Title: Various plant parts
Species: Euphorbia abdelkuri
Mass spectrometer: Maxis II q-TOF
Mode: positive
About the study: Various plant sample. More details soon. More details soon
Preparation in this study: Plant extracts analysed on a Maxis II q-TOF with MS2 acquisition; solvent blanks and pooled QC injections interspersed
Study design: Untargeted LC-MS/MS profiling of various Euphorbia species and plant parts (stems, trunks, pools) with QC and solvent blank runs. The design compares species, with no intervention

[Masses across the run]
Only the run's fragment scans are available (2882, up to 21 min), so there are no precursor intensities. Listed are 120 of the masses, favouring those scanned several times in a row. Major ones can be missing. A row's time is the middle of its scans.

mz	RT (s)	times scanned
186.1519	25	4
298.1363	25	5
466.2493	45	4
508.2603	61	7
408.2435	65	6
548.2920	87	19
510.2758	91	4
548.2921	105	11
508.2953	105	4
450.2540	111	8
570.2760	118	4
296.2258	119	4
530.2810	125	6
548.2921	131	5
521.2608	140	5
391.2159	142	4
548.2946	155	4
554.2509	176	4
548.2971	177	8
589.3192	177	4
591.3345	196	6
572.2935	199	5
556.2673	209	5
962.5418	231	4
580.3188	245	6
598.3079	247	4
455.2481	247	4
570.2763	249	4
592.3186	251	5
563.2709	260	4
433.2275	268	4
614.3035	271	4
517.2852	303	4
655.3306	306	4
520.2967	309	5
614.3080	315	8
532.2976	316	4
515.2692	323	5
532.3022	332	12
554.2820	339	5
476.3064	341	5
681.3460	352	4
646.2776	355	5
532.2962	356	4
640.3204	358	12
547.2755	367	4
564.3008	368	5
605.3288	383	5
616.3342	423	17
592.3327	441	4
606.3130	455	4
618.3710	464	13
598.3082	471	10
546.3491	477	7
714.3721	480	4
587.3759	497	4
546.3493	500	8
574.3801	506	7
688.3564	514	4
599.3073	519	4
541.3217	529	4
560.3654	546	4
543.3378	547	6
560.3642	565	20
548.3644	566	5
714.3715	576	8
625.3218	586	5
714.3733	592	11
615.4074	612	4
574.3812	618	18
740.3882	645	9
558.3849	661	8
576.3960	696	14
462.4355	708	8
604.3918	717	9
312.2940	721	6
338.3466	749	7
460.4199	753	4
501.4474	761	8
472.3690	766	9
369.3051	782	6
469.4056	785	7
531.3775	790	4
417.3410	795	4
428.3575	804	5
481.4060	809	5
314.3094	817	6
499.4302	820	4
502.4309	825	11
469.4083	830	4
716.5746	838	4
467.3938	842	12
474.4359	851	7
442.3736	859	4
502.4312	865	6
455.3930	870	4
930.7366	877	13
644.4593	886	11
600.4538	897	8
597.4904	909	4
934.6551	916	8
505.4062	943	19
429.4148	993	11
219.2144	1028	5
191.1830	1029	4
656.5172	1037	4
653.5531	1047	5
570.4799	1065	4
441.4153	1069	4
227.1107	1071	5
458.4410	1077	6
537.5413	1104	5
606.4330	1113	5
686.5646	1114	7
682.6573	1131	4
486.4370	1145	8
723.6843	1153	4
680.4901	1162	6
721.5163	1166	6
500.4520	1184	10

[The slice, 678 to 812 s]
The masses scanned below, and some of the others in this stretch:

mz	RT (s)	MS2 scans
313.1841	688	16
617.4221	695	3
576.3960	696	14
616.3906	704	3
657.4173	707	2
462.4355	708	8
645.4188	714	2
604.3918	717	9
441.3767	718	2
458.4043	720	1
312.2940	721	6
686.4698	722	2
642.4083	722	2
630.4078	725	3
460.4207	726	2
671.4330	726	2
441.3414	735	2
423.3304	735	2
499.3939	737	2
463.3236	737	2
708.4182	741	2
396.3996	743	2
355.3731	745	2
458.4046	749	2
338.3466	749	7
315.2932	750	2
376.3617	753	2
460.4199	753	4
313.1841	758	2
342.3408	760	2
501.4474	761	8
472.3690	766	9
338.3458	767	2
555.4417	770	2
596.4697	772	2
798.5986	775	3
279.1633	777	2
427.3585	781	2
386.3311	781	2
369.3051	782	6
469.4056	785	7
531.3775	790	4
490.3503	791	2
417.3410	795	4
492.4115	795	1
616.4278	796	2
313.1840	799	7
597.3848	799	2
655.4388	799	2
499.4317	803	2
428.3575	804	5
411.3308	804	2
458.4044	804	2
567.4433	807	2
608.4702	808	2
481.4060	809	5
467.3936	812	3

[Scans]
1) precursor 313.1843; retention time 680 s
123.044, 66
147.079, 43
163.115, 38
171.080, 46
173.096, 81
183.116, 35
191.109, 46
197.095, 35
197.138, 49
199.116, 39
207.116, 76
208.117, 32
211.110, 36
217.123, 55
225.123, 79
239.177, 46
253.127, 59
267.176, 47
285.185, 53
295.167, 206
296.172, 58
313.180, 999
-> Tentative composition C20H25O3+. Estimated probability 0.78.
Peak formulas, by exact mass: 123.044 = C7H7O2+ | 147.079 = C10H11O+ | 171.080 = C12H11O+ | 173.096 = C12H13O+ | 183.116 = C14H15+ | 197.095 = C14H13O+ | 207.116 = C16H15+ | 211.110 = C15H15O+ | 217.123 = C14H17O2+ (C6H8O lost) | 239.177 = C18H23+ (C2H2O3 lost) | 267.176 = C19H23O+ (CH2O2 lost) | 285.185 = C19H25O2+ (CO lost)

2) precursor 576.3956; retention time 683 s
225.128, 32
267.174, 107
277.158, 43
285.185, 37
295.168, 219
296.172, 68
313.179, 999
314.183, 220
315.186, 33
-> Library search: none. Candidate ion formulas, none certain: C30H59NO7P+, score 0.09.

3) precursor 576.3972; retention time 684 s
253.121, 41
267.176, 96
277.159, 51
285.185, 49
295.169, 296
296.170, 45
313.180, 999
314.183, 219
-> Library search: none. Candidate ion formulas, none certain: C30H59NO7P+, score 0.11.

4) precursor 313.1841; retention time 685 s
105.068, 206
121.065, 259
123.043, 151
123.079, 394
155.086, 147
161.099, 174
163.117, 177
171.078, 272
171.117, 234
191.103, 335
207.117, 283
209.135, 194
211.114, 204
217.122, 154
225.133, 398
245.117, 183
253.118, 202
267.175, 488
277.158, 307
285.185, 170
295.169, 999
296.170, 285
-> Tentative composition C20H25O3+. Estimated probability 0.74.
Peak formulas, by exact mass: 105.068 = C8H9+ | 121.065 = C8H9O+ | 123.043 = C7H7O2+ | 123.079 = C8H11O+ | 155.086 = C12H11+ | 171.078 = C12H11O+ | 171.117 = C13H15+ | 207.117 = C16H15+ | 211.114 = C15H15O+ | 217.122 = C14H17O2+ (C6H8O lost) | 245.117 = C15H17O3+ (C5H8 lost) | 267.175 = C19H23O+ (CH2O2 lost) | 277.158 = C20H21O+ (2 H2O lost) | 285.185 = C19H25O2+ (CO lost)

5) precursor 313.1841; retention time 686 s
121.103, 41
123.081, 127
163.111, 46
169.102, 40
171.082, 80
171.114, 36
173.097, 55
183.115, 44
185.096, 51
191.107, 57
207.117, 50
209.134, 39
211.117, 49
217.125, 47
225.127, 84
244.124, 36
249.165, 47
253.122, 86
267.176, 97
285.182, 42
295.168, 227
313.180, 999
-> Tentative composition C20H25O3+. Estimated probability 0.78.
Peak formulas, by exact mass: 121.103 = C9H13+ | 123.081 = C8H11O+ | 163.111 = C11H15O+ | 169.102 = C13H13+ | 173.097 = C12H13O+ | 183.115 = C14H15+ | 185.096 = C13H13O+ | 191.107 = C12H15O2+ | 207.117 = C16H15+ | 209.134 = C16H17+ | 225.127 = C16H17O+ (C4H8O2 lost) | 249.165 = C19H21+ (CH2O2 + H2O lost) | 253.122 = C17H17O2+ (C3H8O lost) | 267.176 = C19H23O+ (CH2O2 lost) | 285.182 = C19H25O2+ (CO lost)

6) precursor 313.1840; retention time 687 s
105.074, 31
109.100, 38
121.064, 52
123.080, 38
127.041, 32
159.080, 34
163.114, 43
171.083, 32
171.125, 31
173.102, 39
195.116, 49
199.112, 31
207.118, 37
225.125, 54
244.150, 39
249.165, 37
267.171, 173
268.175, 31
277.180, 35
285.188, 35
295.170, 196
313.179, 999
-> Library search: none. No confident formula. Losses from the precursor: CO to 285.188, CH2O2 + H2O to 249.165.

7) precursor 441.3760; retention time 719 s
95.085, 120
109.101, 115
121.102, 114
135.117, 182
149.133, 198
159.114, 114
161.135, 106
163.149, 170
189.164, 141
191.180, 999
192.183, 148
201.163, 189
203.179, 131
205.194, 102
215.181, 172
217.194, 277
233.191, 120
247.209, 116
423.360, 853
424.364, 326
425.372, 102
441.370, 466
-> Tentatively Soyaspongenol C, CC1(C)C=CC2(C)CCC3(C)C(=CCC4C5(C)CCC(O)C(C)(CO)C5CCC43C)C2C1 or a related isomer (C30H48O2, [M+H]+). Estimated probability 0.55. Class: Prenol lipids.
Structure candidates for C30H48O2 [M+H]+, most likely first: Soyaspongenol C, CC1(C)C=CC2(C)CCC3(C)C(=CCC4C5(C)CCC(O)C(C)(CO)C5CCC43C)C2C1 (0.13) | CC1(C)CCC23CCC4(C)C(CCC5C6(C)CC(=O)CC(C)(C)C6CCC54C)C2C1OC3 (0.11) | allobetulone, CC1(C)CCC23CCC4(C)C(CCC5C6(C)CCC(=O)C(C)(C)C6CCC54C)C2C1OC3 (0.08) | none of these (0.68)
Peak formulas, by exact mass: 95.085 = C7H11+ | 109.101 = C8H13+ | 121.102 = C9H13+ | 135.117 = C10H15+ | 149.133 = C11H17+ | 163.149 = C12H19+ | 189.164 = C14H21+ | 191.180 = C14H23+ | 201.163 = C15H21+ | 203.179 = C15H23+ | 205.194 = C15H25+ | 215.181 = C16H23+ | 217.194 = C16H25+ | 233.191 = C16H25O+ | 423.360 = C30H47O+ (H2O lost) | 441.370 = precursor

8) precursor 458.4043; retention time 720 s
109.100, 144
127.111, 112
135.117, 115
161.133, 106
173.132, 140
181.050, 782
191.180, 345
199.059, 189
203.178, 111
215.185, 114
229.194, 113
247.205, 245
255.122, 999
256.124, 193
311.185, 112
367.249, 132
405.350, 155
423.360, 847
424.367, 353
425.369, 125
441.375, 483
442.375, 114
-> Elutes with scan 7, and the two masses fit one molecule, C30H48O2, as [M+H]+ there and [M+NH4]+ here. That would make the ion C30H52NO2+.
Peak formulas, by exact mass: 109.100 = C8H13+ | 127.111 = C8H15O+ | 135.117 = C10H15+ | 161.133 = C12H17+ | 173.132 = C13H17+ | 191.180 = C14H23+ | 203.178 = C15H23+ | 229.194 = C17H25+ | 247.205 = C17H27O+ | 405.350 = C30H45+ (2 H2O + NH3 lost) | 423.360 = C30H47O+ (H2O + NH3 lost) | 441.375 = C30H49O2+ (NH3 lost)

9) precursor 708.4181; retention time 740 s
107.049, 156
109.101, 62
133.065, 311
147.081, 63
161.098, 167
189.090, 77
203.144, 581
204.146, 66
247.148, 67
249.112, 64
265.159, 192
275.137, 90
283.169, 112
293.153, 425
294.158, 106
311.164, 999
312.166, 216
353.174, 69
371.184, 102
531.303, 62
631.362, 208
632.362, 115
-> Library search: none. Candidate ion formulas, none certain: C34H62NO14+, score 0.10.

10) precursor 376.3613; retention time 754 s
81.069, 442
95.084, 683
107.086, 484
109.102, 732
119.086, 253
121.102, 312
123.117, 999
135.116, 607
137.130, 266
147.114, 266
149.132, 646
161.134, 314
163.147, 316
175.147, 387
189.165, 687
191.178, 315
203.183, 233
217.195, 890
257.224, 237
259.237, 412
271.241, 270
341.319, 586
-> Ion C25H46NO+, likely [M+NH4]+ of C25H42O; structure open. Estimated probability 0.87. Class: Prenol lipids.
Peak formulas, by exact mass: 81.069 = C6H9+ | 95.084 = C7H11+ | 107.086 = C8H11+ | 109.102 = C8H13+ | 119.086 = C9H11+ | 121.102 = C9H13+ | 123.117 = C9H15+ | 135.116 = C10H15+ | 149.132 = C11H17+ | 161.134 = C12H17+ | 163.147 = C12H19+ | 175.147 = C13H19+ | 189.165 = C14H21+ | 191.178 = C14H23+ | 217.195 = C16H25+ | 341.319 = C25H41+ (H2O + NH3 lost)

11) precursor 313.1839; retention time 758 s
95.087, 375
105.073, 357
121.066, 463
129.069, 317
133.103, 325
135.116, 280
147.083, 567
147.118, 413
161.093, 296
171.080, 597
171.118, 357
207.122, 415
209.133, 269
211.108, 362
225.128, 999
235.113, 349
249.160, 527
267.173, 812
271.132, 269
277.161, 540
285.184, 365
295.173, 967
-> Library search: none. No confident formula. Losses from the precursor: 2 H2O to 277.161. Low-mass fragments fit 95.087 C7H11+.

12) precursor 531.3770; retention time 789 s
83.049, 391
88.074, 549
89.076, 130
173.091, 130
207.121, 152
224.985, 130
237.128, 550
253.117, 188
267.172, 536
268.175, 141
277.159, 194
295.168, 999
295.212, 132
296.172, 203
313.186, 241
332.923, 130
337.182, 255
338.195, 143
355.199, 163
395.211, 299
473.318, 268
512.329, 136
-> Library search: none. No confident formula. Low-mass fragments fit 88.074 C4H10NO+.

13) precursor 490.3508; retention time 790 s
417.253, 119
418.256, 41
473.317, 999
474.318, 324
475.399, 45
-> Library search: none. Candidate ion formulas, none certain: C29H48NO5+, score 0.31.

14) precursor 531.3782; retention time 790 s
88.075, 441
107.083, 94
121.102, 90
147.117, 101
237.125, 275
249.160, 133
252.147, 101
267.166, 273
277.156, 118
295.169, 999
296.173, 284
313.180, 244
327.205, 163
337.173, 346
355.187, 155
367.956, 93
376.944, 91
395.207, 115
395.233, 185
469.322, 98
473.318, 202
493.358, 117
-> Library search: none. No confident formula. Low-mass fragments fit 121.102 C9H13+, 88.075 C4H10NO+.

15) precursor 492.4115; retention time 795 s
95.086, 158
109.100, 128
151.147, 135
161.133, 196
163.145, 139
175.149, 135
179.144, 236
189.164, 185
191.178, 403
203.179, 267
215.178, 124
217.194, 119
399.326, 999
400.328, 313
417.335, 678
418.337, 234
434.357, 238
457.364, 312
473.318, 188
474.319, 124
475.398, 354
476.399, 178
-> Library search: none. No confident formula.

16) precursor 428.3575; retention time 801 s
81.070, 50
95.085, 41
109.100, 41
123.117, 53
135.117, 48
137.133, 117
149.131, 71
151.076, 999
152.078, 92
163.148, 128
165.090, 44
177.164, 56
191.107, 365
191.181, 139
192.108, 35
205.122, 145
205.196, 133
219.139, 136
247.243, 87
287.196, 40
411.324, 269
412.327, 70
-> Likely gamma-Tocotrienol, CC(C)=CCCC(C)=CCCC(C)=CCCC1(C)CCc2cc(O)c(C)c(C)c2O1 or a close isomer (C28H42O2, [M+NH4]+). Estimated probability 0.78. Class: Prenol lipids.
Structure candidates for C28H42O2 [M+NH4]+, most likely first: gamma-Tocotrienol, CC(C)=CCCC(C)=CCCC(C)=CCCC1(C)CCc2cc(O)c(C)c(C)c2O1 (0.18) | beta-Tocotrienol, CC(C)=CCCC(C)=CCCC(C)=CCCC1(C)CCc2c(C)c(O)cc(C)c2O1 (0.18) | CC(C)=CCCC(C)=CCCC(C)=CCCC1(C)CCc2c(cc(C)c(O)c2C)O1 (0.04) | COc1ccc2c(c1C)CCC(C)(CCC=C(C)CCC=C(C)CCC=C(C)C)O2 (0.03) | none of these (0.57)
Peak formulas, by exact mass: 81.070 = C6H9+ | 95.085 = C7H11+ | 109.100 = C8H13+ | 123.117 = C9H15+ | 135.117 = C10H15+ | 137.133 = C10H17+ | 149.131 = C11H17+ | 151.076 = C9H11O2+ | 163.148 = C12H19+ | 165.090 = C10H13O2+ | 177.164 = C13H21+ | 191.107 = C12H15O2+ | 191.181 = C14H23+ | 205.122 = C13H17O2+ | 205.196 = C15H25+ | 219.139 = C14H19O2+ | 247.243 = C18H31+ | 411.324 = C28H43O2+ (NH3 lost)

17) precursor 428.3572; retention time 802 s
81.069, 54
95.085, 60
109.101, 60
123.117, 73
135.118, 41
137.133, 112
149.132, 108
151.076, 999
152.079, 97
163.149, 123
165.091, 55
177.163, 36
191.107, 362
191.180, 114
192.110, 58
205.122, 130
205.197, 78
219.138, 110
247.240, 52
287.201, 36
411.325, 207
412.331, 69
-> Likely gamma-Tocotrienol, CC(C)=CCCC(C)=CCCC(C)=CCCC1(C)CCc2cc(O)c(C)c(C)c2O1 or a close isomer (C28H42O2, [M+NH4]+). Estimated probability 0.78. Class: Prenol lipids.
Structure candidates for C28H42O2 [M+NH4]+, most likely first: gamma-Tocotrienol, CC(C)=CCCC(C)=CCCC(C)=CCCC1(C)CCc2cc(O)c(C)c(C)c2O1 (0.18) | beta-Tocotrienol, CC(C)=CCCC(C)=CCCC(C)=CCCC1(C)CCc2c(C)c(O)cc(C)c2O1 (0.18) | CC(C)=CCCC(C)=CCCC(C)=CCCC1(C)CCc2c(cc(C)c(O)c2C)O1 (0.04) | COc1ccc2c(c1C)CCC(C)(CCC=C(C)CCC=C(C)CCC=C(C)C)O2 (0.03) | none of these (0.57)
Peak formulas, by exact mass: 81.069 = C6H9+ | 95.085 = C7H11+ | 109.101 = C8H13+ | 123.117 = C9H15+ | 135.118 = C10H15+ | 137.133 = C10H17+ | 149.132 = C11H17+ | 151.076 = C9H11O2+ | 163.149 = C12H19+ | 165.091 = C10H13O2+ | 191.107 = C12H15O2+ | 191.180 = C14H23+ | 205.122 = C13H17O2+ | 205.197 = C15H25+ | 219.138 = C14H19O2+ | 247.240 = C18H31+ | 411.325 = C28H43O2+ (NH3 lost)

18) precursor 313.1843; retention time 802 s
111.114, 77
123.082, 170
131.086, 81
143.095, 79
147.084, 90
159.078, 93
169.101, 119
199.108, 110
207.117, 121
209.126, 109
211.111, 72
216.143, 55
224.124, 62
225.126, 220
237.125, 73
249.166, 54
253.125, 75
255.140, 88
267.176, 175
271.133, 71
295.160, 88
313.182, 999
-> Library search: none. No confident formula. Losses from the precursor: CH2O2 to 267.176, CH2O2 + H2O to 249.166. Low-mass fragments fit 123.082 C8H11O+.

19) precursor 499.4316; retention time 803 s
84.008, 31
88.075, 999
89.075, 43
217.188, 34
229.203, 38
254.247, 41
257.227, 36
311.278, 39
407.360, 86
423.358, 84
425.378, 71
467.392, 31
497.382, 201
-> Tentative composition C32H55N2O2+. Another ion of the same compound would help confirm this. Estimated probability 0.58.
Peak formulas, by exact mass: 88.075 = C4H10NO+ | 254.247 = C16H32NO+ | 407.360 = C25H47N2O2+ (C7H8 lost) | 423.358 = C30H47O+ (C2H8N2O lost) | 425.378 = C30H49O+ (C2H6N2O lost)

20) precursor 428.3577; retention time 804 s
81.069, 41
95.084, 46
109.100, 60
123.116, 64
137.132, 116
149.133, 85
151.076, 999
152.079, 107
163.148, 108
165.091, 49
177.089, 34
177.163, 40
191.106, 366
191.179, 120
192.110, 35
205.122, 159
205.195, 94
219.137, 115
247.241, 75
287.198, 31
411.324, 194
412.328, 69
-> Likely gamma-Tocotrienol, CC(C)=CCCC(C)=CCCC(C)=CCCC1(C)CCc2cc(O)c(C)c(C)c2O1 or a close isomer (C28H42O2, [M+NH4]+). Estimated probability 0.78. Class: Prenol lipids.
Structure candidates for C28H42O2 [M+NH4]+, most likely first: gamma-Tocotrienol, CC(C)=CCCC(C)=CCCC(C)=CCCC1(C)CCc2cc(O)c(C)c(C)c2O1 (0.18) | beta-Tocotrienol, CC(C)=CCCC(C)=CCCC(C)=CCCC1(C)CCc2c(C)c(O)cc(C)c2O1 (0.18) | CC(C)=CCCC(C)=CCCC(C)=CCCC1(C)CCc2c(cc(C)c(O)c2C)O1 (0.04) | COc1ccc2c(c1C)CCC(C)(CCC=C(C)CCC=C(C)CCC=C(C)C)O2 (0.03) | none of these (0.57)
Peak formulas, by exact mass: 81.069 = C6H9+ | 95.084 = C7H11+ | 109.100 = C8H13+ | 123.116 = C9H15+ | 137.132 = C10H17+ | 149.133 = C11H17+ | 151.076 = C9H11O2+ | 163.148 = C12H19+ | 165.091 = C10H13O2+ | 191.106 = C12H15O2+ | 191.179 = C14H23+ | 205.122 = C13H17O2+ | 205.195 = C15H25+ | 219.137 = C14H19O2+ | 247.241 = C18H31+ | 411.324 = C28H43O2+ (NH3 lost)

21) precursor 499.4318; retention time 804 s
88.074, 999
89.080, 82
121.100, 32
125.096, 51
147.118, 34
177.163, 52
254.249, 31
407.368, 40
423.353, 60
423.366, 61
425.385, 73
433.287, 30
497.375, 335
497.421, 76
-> Tentative composition C32H55N2O2+. Another ion of the same compound would help confirm this. Estimated probability 0.63.
Peak formulas, by exact mass: 88.074 = C4H10NO+ | 125.096 = C8H13O+ | 177.163 = C13H21+ | 407.368 = C30H47+ (C2H8N2O2 lost) | 423.366 = C30H47O+ (C2H8N2O lost) | 425.385 = C29H49N2+ (C3H6O2 lost)

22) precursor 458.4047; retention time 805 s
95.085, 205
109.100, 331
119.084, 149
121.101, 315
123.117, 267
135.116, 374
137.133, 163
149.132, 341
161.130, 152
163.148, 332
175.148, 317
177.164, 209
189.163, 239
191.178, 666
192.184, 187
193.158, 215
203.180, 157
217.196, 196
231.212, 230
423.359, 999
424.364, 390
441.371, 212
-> Ion C30H52NO2+, likely [M+NH4]+ of C30H48O2; structure open. This scan alone may not settle the call. Estimated probability 0.90.
Peak formulas, by exact mass: 95.085 = C7H11+ | 109.100 = C8H13+ | 119.084 = C9H11+ | 121.101 = C9H13+ | 123.117 = C9H15+ | 135.116 = C10H15+ | 137.133 = C10H17+ | 149.132 = C11H17+ | 161.130 = C12H17+ | 163.148 = C12H19+ | 175.148 = C13H19+ | 177.164 = C13H21+ | 189.163 = C14H21+ | 191.178 = C14H23+ | 193.158 = C13H21O+ | 203.180 = C15H23+ | 217.196 = C16H25+ | 231.212 = C17H27+ | 423.359 = C30H47O+ (H2O + NH3 lost) | 441.371 = C30H49O2+ (NH3 lost)

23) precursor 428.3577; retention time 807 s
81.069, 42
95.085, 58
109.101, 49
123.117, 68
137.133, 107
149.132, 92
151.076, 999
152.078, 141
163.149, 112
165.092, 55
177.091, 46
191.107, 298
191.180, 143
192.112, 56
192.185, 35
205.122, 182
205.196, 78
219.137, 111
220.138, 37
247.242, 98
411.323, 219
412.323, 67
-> Likely gamma-Tocotrienol, CC(C)=CCCC(C)=CCCC(C)=CCCC1(C)CCc2cc(O)c(C)c(C)c2O1 or a close isomer (C28H42O2, [M+NH4]+). Estimated probability 0.78. Class: Prenol lipids.
Structure candidates for C28H42O2 [M+NH4]+, most likely first: gamma-Tocotrienol, CC(C)=CCCC(C)=CCCC(C)=CCCC1(C)CCc2cc(O)c(C)c(C)c2O1 (0.18) | beta-Tocotrienol, CC(C)=CCCC(C)=CCCC(C)=CCCC1(C)CCc2c(C)c(O)cc(C)c2O1 (0.18) | CC(C)=CCCC(C)=CCCC(C)=CCCC1(C)CCc2c(cc(C)c(O)c2C)O1 (0.04) | COc1ccc2c(c1C)CCC(C)(CCC=C(C)CCC=C(C)CCC=C(C)C)O2 (0.03) | none of these (0.57)
Peak formulas, by exact mass: 81.069 = C6H9+ | 95.085 = C7H11+ | 109.101 = C8H13+ | 123.117 = C9H15+ | 137.133 = C10H17+ | 149.132 = C11H17+ | 151.076 = C9H11O2+ | 163.149 = C12H19+ | 165.092 = C10H13O2+ | 177.091 = C11H13O2+ | 191.107 = C12H15O2+ | 191.180 = C14H23+ | 205.122 = C13H17O2+ | 205.196 = C15H25+ | 219.137 = C14H19O2+ | 247.242 = C18H31+ | 411.323 = C28H43O2+ (NH3 lost) | 412.323 = C27H42NO2+ (CH4 lost)

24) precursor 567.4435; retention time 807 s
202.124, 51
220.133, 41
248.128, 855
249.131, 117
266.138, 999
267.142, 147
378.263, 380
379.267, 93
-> Tentative composition C32H59N2O6+. This scan alone may not settle the call. Estimated probability 0.68.
Peak formulas, by exact mass: 202.124 = C13H16NO+ | 220.133 = C13H18NO2+ | 248.128 = C14H18NO3+ | 266.138 = C14H20NO4+ | 378.263 = C22H36NO4+

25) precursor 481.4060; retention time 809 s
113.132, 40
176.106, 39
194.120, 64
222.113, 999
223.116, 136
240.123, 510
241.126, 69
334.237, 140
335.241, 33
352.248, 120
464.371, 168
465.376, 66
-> Tentative composition C28H53N2O4+. This scan alone may not settle the call. Estimated probability 0.71.
Peak formulas, by exact mass: 113.132 = C8H17+ | 222.113 = C12H16NO3+ | 240.123 = C12H18NO4+ | 352.248 = C20H34NO4+ | 464.371 = C28H50NO4+ (NH3 lost)

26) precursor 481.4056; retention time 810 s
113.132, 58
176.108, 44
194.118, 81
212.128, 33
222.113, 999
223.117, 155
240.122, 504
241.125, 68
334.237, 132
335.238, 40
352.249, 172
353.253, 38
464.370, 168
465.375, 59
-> Tentative composition C28H53N2O4+. This scan alone may not settle the call. Estimated probability 0.64.
Peak formulas, by exact mass: 113.132 = C8H17+ | 176.108 = C11H14NO+ | 194.118 = C11H16NO2+ | 222.113 = C12H16NO3+ | 240.122 = C12H18NO4+ | 352.249 = C20H34NO4+ | 464.370 = C28H50NO4+ (NH3 lost)

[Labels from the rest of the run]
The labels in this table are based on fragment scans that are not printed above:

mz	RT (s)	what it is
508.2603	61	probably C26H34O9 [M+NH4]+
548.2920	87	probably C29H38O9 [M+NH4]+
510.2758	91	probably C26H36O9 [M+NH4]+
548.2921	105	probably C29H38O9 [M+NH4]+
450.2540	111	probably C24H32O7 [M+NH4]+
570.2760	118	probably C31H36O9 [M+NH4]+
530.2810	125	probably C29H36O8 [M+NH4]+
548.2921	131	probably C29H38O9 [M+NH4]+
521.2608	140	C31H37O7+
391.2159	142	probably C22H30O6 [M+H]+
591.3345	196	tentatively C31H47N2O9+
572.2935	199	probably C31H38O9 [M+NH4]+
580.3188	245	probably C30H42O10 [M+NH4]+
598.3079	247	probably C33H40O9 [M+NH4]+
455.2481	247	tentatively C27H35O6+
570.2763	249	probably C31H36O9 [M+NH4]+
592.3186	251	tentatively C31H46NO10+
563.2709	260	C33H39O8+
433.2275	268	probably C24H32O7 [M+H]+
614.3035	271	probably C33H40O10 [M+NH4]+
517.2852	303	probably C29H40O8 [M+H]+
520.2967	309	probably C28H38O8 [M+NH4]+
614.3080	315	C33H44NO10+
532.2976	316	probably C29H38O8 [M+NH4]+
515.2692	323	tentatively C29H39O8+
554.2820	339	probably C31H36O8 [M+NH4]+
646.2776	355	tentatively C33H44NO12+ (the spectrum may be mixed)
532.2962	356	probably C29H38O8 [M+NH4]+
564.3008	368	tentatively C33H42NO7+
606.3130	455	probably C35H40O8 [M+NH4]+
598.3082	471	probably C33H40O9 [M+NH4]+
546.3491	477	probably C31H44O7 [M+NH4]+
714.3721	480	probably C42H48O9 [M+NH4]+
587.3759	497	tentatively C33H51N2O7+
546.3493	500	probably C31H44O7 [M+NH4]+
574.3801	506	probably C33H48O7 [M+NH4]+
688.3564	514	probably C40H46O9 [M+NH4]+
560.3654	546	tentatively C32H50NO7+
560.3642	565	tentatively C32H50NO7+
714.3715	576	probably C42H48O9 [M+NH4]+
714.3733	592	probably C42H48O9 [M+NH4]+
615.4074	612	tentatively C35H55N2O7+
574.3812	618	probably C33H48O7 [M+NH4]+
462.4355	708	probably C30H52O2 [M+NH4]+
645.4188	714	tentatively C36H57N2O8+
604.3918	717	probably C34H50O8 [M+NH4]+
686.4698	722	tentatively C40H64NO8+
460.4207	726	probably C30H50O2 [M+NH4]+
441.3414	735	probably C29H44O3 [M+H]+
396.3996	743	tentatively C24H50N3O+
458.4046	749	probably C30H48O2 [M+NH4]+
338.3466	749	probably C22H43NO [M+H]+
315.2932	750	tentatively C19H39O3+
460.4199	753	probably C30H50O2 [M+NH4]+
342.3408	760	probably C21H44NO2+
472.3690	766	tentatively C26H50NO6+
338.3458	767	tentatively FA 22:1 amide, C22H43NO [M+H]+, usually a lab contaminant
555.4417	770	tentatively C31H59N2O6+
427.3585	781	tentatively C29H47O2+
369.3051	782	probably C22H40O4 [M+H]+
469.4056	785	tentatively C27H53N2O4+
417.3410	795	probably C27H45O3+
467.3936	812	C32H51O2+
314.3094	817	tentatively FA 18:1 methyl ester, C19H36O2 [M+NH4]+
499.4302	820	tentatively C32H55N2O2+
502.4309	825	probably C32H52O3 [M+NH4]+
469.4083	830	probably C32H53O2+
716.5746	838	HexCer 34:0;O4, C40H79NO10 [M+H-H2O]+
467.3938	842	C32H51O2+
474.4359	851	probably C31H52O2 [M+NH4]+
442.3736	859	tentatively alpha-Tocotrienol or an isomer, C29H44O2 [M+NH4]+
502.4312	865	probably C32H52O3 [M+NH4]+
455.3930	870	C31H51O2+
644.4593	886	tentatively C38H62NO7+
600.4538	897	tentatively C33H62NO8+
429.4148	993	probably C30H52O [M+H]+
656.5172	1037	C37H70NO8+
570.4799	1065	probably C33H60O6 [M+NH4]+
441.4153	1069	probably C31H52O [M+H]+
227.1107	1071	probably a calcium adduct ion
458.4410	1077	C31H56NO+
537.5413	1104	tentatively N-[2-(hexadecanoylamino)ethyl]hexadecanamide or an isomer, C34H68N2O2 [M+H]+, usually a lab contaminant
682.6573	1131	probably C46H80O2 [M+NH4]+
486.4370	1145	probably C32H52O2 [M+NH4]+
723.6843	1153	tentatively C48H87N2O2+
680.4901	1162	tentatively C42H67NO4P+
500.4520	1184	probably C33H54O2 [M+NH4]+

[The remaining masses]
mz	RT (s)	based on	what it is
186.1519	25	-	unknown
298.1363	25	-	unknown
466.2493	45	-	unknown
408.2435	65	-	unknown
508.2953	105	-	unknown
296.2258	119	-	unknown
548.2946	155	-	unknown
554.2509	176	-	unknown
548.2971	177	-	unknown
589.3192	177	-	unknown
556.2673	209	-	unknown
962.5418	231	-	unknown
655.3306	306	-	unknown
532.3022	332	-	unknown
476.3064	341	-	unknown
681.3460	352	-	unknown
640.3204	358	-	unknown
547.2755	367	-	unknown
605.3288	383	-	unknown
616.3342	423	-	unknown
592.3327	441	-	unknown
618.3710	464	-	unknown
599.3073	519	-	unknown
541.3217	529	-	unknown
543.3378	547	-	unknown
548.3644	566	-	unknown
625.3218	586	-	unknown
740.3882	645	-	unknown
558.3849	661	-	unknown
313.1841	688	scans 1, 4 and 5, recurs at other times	tentatively C20H25O3+ (perhaps background, or a peak's tail)
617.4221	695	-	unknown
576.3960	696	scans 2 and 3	unknown
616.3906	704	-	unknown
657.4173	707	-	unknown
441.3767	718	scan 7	tentatively Soyaspongenol C or an isomer, C30H48O2 [M+H]+
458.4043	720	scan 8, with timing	probably [M+NH4]+ of the molecule that gives 441.3767 (tentatively Soyaspongenol C or an isomer)
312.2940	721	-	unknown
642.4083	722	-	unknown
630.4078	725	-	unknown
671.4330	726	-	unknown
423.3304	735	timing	probably [M+H-H2O]+ of the molecule that gives 441.3414 (C29H44O3)
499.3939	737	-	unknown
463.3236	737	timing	probably [M+Na]+ of the molecule that gives 441.3414 (C29H44O3)
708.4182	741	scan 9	unknown
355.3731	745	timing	probably [M+NH4]+ of the molecule that gives 338.3466 (C22H43NO)
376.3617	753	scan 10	probably C25H42O [M+NH4]+
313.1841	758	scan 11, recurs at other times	unknown (perhaps background, or a peak's tail)
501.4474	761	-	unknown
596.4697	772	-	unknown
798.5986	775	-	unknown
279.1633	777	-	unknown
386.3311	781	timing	probably [M+NH4]+ of the molecule that gives 369.3051 (C22H40O4)
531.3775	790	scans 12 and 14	unknown
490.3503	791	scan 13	unknown
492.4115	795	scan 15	unknown
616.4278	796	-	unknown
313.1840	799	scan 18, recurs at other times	unknown (perhaps background, or a peak's tail)
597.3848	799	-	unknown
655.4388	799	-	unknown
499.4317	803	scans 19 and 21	tentatively C32H55N2O2+
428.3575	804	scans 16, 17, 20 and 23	likely gamma-Tocotrienol or an isomer, C28H42O2 [M+NH4]+
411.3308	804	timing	probably [M+H]+ of the molecule that gives 428.3575 (likely gamma-Tocotrienol or an isomer)
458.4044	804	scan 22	probably C30H48O2 [M+NH4]+
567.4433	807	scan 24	tentatively C32H59N2O6+
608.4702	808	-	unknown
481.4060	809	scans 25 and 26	tentatively C28H53N2O4+
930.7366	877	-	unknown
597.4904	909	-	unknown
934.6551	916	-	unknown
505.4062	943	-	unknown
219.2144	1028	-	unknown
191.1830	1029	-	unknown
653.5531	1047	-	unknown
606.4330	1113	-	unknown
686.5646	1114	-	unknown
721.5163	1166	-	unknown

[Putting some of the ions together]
- At 718 s, 2 masses probably come from one molecule, tentatively Soyaspongenol C or an isomer (C30H48O2): 441.3767 [M+H]+ and 458.4043 [M+NH4]+.
- At 735 s, 3 masses probably come from one molecule, C29H44O3: 441.3414 [M+H]+, 463.3236 [M+Na]+ and 423.3304 [M+H-H2O]+.
- At 749 s, 2 masses probably come from one molecule, C22H43NO: 338.3466 [M+H]+ and 355.3731 [M+NH4]+.
- At 782 s, 2 masses probably come from one molecule, C22H40O4: 369.3051 [M+H]+ and 386.3311 [M+NH4]+.
- At 804 s, 2 masses probably come from one molecule, likely gamma-Tocotrienol or an isomer (C28H42O2): 428.3575 [M+NH4]+ and 411.3308 [M+H]+.